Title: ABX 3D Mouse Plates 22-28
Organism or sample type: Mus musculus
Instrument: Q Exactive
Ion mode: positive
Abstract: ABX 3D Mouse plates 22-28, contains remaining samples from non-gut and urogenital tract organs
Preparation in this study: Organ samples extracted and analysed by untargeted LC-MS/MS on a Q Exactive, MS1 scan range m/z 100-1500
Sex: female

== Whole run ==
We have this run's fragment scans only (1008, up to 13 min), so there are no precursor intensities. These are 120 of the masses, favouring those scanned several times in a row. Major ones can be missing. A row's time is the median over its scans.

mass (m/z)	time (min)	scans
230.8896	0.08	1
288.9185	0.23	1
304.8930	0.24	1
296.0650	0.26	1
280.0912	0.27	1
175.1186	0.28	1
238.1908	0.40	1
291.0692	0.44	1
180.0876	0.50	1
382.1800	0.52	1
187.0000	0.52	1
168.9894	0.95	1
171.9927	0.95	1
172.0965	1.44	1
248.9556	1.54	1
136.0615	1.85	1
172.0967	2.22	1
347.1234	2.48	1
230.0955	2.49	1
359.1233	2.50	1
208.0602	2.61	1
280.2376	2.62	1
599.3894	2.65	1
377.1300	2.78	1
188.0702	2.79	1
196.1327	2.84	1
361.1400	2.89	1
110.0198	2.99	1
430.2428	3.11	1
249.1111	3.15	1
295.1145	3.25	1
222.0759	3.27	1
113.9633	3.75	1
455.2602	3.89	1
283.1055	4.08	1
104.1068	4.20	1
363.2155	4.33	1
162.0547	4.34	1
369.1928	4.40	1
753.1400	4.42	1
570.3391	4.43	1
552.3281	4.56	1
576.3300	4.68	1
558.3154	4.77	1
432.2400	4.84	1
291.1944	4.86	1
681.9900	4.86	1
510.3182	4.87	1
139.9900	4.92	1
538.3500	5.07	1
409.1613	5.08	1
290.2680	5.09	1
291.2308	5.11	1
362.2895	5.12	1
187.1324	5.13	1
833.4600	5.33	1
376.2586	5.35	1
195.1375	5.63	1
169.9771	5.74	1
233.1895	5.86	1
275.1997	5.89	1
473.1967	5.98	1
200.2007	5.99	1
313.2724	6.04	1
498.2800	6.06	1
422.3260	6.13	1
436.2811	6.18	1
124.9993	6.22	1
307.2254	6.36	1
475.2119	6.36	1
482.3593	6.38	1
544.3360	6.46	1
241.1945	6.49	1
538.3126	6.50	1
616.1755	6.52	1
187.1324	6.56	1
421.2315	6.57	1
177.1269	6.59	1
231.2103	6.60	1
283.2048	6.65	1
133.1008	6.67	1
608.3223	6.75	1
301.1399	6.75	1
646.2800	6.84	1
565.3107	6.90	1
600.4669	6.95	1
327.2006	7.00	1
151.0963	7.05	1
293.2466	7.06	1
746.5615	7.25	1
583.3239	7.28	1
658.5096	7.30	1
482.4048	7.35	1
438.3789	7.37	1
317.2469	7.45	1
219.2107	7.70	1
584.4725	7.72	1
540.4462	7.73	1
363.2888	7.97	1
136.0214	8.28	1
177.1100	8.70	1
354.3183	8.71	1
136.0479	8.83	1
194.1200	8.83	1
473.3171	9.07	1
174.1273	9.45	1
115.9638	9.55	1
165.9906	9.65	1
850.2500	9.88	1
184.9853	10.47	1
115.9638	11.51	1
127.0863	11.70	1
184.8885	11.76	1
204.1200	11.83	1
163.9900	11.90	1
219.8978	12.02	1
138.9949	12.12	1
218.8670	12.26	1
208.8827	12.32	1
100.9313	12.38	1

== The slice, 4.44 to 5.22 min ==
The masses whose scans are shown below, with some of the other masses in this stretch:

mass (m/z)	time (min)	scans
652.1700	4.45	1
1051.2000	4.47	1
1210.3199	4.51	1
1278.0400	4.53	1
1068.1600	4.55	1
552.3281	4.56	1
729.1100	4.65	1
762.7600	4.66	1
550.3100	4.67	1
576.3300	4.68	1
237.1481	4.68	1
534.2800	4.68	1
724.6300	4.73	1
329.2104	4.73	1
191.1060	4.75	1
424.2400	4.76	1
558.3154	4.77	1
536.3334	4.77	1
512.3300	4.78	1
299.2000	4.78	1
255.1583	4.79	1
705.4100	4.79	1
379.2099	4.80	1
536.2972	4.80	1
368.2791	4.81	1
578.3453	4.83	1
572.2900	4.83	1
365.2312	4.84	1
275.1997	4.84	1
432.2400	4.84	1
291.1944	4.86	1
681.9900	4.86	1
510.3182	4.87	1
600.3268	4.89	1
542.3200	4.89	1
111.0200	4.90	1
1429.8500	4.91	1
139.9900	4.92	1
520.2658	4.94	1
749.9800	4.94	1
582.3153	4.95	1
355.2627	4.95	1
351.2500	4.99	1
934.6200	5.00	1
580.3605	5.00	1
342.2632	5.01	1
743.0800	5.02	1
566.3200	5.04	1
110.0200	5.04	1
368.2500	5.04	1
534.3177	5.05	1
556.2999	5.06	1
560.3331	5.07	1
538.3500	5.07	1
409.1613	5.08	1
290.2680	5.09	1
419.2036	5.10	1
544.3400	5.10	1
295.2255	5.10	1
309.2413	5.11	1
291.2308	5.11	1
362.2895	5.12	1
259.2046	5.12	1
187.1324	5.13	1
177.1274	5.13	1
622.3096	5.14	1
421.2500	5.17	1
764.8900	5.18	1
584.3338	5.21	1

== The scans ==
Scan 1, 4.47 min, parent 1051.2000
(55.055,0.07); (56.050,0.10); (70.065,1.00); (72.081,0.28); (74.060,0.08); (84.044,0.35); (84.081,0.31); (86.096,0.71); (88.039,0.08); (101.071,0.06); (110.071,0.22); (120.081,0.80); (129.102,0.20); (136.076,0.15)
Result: Low-mass fragments fit 120.081 C8H10N+, 86.096 C5H12N+, 84.081 C5H10N+, 84.044 C4H6NO+, 70.065 C4H8N+. Commonly read as 120.081 (phenylalanine immonium), 86.096 (leucine or isoleucine immonium), 84.081 (lysine or pipecolate immonium), though other structures fit. Formula: undetermined. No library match.

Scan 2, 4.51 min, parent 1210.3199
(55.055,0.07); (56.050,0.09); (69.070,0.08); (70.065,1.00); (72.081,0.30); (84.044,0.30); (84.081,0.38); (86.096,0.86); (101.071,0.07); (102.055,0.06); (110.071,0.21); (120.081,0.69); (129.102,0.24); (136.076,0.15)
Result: Low-mass fragments fit 120.081 C8H10N+, 86.096 C5H12N+, 84.081 C5H10N+, 72.081 C4H10N+, 70.065 C4H8N+. Commonly read as 120.081 (phenylalanine immonium), 86.096 (leucine or isoleucine immonium), 84.081 (lysine or pipecolate immonium), though other structures fit. Formula: undetermined. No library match.

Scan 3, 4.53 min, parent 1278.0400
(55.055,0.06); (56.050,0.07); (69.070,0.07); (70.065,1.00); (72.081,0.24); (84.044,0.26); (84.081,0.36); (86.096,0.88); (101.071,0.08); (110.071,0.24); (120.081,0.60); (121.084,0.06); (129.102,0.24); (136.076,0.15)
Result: Low-mass fragments fit 120.081 C8H10N+, 86.096 C5H12N+, 84.081 C5H10N+, 84.044 C4H6NO+, 70.065 C4H8N+. Commonly read as 120.081 (phenylalanine immonium), 86.096 (leucine or isoleucine immonium), 84.081 (lysine or pipecolate immonium), though other structures fit. Formula: undetermined. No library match.

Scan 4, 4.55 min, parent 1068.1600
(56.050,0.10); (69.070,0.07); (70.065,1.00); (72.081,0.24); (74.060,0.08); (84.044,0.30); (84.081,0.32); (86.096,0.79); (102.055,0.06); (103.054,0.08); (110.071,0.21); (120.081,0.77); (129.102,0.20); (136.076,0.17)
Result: Low-mass fragments fit 120.081 C8H10N+, 86.096 C5H12N+, 84.081 C5H10N+, 84.044 C4H6NO+, 70.065 C4H8N+. Commonly read as 120.081 (phenylalanine immonium), 86.096 (leucine or isoleucine immonium), 84.081 (lysine or pipecolate immonium), though other structures fit. Formula: undetermined. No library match.

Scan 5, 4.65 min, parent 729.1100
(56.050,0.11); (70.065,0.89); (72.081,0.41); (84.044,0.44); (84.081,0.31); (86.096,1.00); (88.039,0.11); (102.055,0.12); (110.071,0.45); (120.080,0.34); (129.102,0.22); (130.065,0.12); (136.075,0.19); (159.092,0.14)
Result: Low-mass fragments fit 110.071 C5H8N3+, 86.096 C5H12N+, 84.044 C4H6NO+, 72.081 C4H10N+, 70.065 C4H8N+. Commonly read as 110.071 (histidine immonium), 86.096 (leucine or isoleucine immonium), 84.044 (glutamate or glutamine fragment), though other structures fit. Formula: undetermined. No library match.

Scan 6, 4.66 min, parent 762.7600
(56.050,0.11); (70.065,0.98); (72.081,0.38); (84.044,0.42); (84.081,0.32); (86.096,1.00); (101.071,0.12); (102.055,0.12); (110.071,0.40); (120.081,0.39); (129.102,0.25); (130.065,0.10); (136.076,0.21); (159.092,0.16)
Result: Low-mass fragments fit 120.081 C8H10N+, 110.071 C5H8N3+, 86.096 C5H12N+, 84.044 C4H6NO+, 70.065 C4H8N+. Commonly read as 120.081 (phenylalanine immonium), 110.071 (histidine immonium), 86.096 (leucine or isoleucine immonium), though other structures fit. Formula: undetermined. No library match.

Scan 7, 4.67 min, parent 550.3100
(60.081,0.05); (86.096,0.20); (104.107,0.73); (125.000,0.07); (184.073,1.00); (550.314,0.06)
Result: Ion formula C26H49NO9P+; adduct and structure open. Likely class: Glycerophospholipids.

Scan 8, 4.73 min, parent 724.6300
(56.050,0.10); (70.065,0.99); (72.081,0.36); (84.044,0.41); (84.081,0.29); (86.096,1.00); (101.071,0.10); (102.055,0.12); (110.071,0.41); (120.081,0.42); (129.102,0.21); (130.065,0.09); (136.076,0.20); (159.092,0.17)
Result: Low-mass fragments fit 120.081 C8H10N+, 110.071 C5H8N3+, 86.096 C5H12N+, 84.044 C4H6NO+, 70.065 C4H8N+. Commonly read as 120.081 (phenylalanine immonium), 110.071 (histidine immonium), 84.044 (glutamate or glutamine fragment), though other structures fit. Formula: undetermined. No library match.

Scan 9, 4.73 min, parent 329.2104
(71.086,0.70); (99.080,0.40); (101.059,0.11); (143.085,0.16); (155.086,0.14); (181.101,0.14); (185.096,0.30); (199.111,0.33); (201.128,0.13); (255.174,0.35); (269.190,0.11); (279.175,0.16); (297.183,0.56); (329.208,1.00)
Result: Precursor loses C2H4O2 to 269.190. Low-mass fragments fit 155.086 C12H11+, 143.085 C11H11+, 99.080 C6H11O+, 71.086 C5H11+. Formula: undetermined. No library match.

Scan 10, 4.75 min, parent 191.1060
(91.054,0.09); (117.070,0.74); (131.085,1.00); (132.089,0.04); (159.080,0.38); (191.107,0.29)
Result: Ion formula C12H15O2+; adduct and structure open.

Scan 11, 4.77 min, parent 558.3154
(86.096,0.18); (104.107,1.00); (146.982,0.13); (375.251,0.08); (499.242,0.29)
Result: Ion C26H50NNaO8P+, likely [M+Na]+ of C26H50NO8P; structure open.

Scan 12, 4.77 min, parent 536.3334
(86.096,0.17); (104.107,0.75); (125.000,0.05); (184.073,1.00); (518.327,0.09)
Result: Comes out with scan 11, and together they fit one molecule, C26H50NO8P, as [M+Na]+ there and [M+H]+ here. A weak lead: LPC 18:2;O, C26H50NO8P, [M+H]+.

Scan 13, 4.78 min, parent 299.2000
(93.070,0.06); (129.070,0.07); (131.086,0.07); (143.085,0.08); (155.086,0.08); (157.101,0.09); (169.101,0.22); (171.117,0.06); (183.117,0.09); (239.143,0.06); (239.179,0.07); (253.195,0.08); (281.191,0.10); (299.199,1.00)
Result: Ion formula C20H27O2+; adduct and structure open.

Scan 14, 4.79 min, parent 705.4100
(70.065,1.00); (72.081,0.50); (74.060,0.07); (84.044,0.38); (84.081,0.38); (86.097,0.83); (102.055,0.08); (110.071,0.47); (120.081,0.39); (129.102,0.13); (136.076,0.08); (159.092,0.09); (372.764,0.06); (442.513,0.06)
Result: Low-mass fragments fit 120.081 C8H10N+, 110.071 C5H8N3+, 86.097 C5H12N+, 72.081 C4H10N+, 70.065 C4H8N+. Commonly read as 120.081 (phenylalanine immonium), 110.071 (histidine immonium), 86.097 (leucine or isoleucine immonium), though other structures fit. Formula: undetermined. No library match.

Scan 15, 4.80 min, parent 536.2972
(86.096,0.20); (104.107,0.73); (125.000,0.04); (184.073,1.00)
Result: Low-mass fragments fit 104.107 C5H14NO+, 86.096 C5H12N+. Commonly read as 104.107 (choline), though other structures fit. Formula: undetermined. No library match.

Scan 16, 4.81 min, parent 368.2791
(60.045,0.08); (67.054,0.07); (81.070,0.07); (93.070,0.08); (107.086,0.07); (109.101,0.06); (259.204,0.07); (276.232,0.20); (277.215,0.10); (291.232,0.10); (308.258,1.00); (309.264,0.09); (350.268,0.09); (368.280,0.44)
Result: Ion formula C21H38NO4+; adduct and structure open.

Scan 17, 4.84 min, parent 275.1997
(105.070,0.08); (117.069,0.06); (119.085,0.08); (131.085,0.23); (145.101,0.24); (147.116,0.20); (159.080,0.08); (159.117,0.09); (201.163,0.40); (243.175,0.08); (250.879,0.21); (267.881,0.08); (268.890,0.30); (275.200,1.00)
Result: Ion formula C18H27O2+; adduct and structure open.

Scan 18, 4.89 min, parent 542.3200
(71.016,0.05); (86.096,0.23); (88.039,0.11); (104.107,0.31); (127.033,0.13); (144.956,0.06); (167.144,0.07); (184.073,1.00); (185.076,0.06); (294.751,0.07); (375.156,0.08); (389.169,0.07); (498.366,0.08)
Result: LPC 20:5, C28H48NO7P, [M+H]+; lysophosphatidylcholine by its class-specific fragments.

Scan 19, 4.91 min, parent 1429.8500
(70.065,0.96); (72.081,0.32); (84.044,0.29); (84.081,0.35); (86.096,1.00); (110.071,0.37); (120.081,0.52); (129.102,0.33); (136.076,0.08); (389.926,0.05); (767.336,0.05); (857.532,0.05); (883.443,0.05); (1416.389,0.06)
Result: Low-mass fragments fit 120.081 C8H10N+, 110.071 C5H8N3+, 86.096 C5H12N+, 84.081 C5H10N+, 70.065 C4H8N+. Commonly read as 120.081 (phenylalanine immonium), 110.071 (histidine immonium), 86.096 (leucine or isoleucine immonium), though other structures fit. Formula: undetermined. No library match.

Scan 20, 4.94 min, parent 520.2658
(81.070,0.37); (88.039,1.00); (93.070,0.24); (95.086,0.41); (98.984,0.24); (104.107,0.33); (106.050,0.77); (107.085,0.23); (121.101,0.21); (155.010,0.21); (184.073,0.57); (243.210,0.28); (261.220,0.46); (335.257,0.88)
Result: Likely the lipid LPS 18:3 (C24H42NO9P, [M+H]+).

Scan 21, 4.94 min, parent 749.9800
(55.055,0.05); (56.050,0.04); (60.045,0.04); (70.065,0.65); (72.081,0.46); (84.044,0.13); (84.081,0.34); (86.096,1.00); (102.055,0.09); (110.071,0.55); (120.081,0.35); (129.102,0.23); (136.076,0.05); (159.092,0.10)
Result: Low-mass fragments fit 120.081 C8H10N+, 110.071 C5H8N3+, 86.096 C5H12N+, 72.081 C4H10N+, 70.065 C4H8N+. Commonly read as 120.081 (phenylalanine immonium), 110.071 (histidine immonium), 86.096 (leucine or isoleucine immonium), though other structures fit. Formula: undetermined. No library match.

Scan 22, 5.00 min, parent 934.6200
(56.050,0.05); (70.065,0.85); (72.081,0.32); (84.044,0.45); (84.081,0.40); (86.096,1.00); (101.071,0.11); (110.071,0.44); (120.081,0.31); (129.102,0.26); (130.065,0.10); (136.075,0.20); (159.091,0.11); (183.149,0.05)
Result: Low-mass fragments fit 110.071 C5H8N3+, 86.096 C5H12N+, 84.081 C5H10N+, 84.044 C4H6NO+, 70.065 C4H8N+. Commonly read as 110.071 (histidine immonium), 86.096 (leucine or isoleucine immonium), 84.081 (lysine or pipecolate immonium), though other structures fit. Formula: undetermined. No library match.

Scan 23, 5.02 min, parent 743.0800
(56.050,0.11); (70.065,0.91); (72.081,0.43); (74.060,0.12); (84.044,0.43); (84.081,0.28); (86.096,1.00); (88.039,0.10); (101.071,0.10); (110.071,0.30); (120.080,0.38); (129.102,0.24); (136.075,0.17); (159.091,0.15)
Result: Low-mass fragments fit 120.080 C8H10N+, 86.096 C5H12N+, 84.044 C4H6NO+, 72.081 C4H10N+, 70.065 C4H8N+. Commonly read as 120.080 (phenylalanine immonium), 86.096 (leucine or isoleucine immonium), 84.044 (glutamate or glutamine fragment), though other structures fit. Formula: undetermined. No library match.

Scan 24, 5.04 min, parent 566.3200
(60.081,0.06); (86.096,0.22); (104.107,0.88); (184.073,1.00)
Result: Ion formula C28H50NNaO7P+; adduct and structure open.

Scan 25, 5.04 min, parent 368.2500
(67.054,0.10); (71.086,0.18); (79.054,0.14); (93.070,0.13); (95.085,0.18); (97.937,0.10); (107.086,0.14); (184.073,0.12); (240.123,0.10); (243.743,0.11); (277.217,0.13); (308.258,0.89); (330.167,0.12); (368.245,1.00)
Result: Low-mass fragments fit 107.086 C8H11+, 95.085 C7H11+, 93.070 C7H9+, 79.054 C6H7+, 71.086 C5H11+. Formula: undetermined. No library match.

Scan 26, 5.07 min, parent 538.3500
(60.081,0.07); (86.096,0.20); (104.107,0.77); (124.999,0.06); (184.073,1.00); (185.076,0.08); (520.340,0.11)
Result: [M+H]+ of LPC 18:1;O, C26H52NO8P.

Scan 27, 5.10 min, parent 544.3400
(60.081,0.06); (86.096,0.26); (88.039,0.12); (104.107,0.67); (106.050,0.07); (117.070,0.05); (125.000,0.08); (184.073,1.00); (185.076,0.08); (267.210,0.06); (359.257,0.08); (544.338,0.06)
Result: LPC 20:4, C28H50NO7P, [M+H]+; lysophosphatidylcholine by its class-specific fragments.

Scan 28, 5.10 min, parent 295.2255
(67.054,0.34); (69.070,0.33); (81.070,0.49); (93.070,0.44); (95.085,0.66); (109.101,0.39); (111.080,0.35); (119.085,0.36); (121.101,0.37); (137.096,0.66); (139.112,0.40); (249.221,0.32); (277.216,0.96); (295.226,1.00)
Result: Ion formula C18H31O3+; adduct and structure open.

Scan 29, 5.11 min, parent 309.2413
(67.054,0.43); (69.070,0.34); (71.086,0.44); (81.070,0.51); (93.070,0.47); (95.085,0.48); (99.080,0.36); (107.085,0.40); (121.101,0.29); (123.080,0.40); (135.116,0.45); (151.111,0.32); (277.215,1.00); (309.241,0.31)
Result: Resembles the [M+H]+ spectrum of FA 18:3;O (m/z 295.2268); the precursor differs by +CH2. Formula C19H32O3, [M+H]+. Probably one more CH2 (methylated form or homolog); the site is not known. The formula is firmer than the structure.

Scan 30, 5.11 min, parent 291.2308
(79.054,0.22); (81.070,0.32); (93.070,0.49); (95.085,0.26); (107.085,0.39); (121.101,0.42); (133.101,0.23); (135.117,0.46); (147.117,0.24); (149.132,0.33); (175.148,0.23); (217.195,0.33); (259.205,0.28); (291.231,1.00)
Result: Ion formula C19H31O2+; adduct and structure open.

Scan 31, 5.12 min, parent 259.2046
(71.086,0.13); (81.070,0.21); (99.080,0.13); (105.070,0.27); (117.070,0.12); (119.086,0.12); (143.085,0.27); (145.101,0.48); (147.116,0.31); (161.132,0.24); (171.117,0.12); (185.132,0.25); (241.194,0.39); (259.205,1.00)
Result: Ion formula C18H27O+; adduct and structure open.

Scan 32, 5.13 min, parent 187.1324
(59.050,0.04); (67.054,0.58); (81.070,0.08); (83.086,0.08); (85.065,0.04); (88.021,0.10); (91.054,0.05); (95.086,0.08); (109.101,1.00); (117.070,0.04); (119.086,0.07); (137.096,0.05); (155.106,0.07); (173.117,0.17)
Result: Ion C10H19O3+, likely [M+H]+ of C10H18O3; structure open.
Possible structures for C10H18O3 [M+H]+ (probability): Methyl 9-oxononanoate, COC(=O)CCCCCCCC=O (0.18); something else (0.82)

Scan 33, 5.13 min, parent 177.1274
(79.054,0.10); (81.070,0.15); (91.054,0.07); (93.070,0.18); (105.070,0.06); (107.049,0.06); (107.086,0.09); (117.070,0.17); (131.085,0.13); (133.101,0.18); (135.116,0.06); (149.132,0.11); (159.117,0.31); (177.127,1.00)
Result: Ion formula C12H17O+; adduct and structure open.

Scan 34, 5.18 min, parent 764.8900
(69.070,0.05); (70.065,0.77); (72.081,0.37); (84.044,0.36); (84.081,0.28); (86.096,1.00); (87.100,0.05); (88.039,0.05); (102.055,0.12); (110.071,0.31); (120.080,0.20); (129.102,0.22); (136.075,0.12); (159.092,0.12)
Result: Low-mass fragments fit 110.071 C5H8N3+, 86.096 C5H12N+, 84.044 C4H6NO+, 72.081 C4H10N+, 70.065 C4H8N+. Commonly read as 110.071 (histidine immonium), 86.096 (leucine or isoleucine immonium), 84.044 (glutamate or glutamine fragment), though other structures fit. Formula: undetermined. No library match.

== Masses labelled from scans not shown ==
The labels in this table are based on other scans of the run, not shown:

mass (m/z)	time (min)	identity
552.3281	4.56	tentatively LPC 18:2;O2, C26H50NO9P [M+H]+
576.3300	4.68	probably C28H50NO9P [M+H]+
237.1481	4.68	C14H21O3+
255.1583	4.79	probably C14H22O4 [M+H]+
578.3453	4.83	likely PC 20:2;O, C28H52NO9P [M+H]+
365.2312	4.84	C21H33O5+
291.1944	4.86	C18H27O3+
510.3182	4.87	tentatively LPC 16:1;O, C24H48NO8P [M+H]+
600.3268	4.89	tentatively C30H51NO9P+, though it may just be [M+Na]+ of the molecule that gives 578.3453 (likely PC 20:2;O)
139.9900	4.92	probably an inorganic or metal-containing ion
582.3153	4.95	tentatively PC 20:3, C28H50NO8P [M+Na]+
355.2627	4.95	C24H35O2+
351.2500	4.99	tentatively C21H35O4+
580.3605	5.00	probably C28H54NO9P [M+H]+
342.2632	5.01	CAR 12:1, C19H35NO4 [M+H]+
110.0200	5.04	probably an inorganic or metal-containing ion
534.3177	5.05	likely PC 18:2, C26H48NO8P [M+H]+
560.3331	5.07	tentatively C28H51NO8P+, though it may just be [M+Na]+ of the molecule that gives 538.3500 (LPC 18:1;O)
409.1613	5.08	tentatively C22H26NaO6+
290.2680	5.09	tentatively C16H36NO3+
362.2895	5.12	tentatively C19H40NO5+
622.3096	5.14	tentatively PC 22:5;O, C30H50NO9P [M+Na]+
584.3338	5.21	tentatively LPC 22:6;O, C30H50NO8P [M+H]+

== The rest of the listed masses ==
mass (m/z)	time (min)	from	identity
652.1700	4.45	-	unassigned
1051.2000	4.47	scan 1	unassigned
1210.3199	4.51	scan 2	unassigned
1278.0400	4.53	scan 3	unassigned
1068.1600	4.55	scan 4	unassigned
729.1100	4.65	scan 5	unassigned
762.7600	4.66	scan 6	unassigned
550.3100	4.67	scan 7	C26H49NO9P+
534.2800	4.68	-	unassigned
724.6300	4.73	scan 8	unassigned
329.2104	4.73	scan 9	unassigned
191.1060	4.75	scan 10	C12H15O2+
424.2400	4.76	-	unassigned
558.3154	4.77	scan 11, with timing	probably [M+Na]+ of the molecule that gives 536.3334 (tentatively LPC 18:2;O)
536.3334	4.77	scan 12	tentatively LPC 18:2;O, C26H50NO8P [M+H]+
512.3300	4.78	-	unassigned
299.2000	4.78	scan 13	C20H27O2+
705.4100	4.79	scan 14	unassigned
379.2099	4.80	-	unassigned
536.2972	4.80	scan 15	unassigned
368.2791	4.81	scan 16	C21H38NO4+
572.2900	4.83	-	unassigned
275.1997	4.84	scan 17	C18H27O2+
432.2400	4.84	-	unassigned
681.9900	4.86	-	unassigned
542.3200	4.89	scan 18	LPC 20:5, C28H48NO7P [M+H]+
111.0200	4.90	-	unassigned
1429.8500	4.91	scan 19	unassigned
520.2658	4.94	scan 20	likely LPS 18:3, C24H42NO9P [M+H]+
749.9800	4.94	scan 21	unassigned
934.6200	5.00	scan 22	unassigned
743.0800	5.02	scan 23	unassigned
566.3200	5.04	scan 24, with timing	probably [M+Na]+ of the molecule that gives 544.3400 (LPC 20:4)
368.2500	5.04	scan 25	unassigned
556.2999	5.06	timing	probably [M+Na]+ of the molecule that gives 534.3177 (likely PC 18:2)
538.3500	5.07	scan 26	LPC 18:1;O, C26H52NO8P [M+H]+
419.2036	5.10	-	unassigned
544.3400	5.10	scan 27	LPC 20:4, C28H50NO7P [M+H]+
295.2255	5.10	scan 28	C18H31O3+
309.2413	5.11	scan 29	probably C19H32O3 [M+H]+
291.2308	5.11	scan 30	C19H31O2+
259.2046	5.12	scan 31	C18H27O+
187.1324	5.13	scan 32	probably C10H18O3 [M+H]+
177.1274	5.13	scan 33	C12H17O+
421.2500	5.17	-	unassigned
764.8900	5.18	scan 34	unassigned

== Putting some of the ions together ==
- At 4.77 min, 2 masses probably come from one molecule, tentatively LPC 18:2;O (C26H50NO8P): 536.3334 [M+H]+ and 558.3154 [M+Na]+.
- At 5.05 min, 2 masses probably come from one molecule, likely PC 18:2 (C26H48NO8P): 534.3177 [M+H]+ and 556.2999 [M+Na]+.
- At 5.10 min, 2 masses probably come from one molecule, LPC 20:4 (C28H50NO7P): 544.3400 [M+H]+ and 566.3200 [M+Na]+.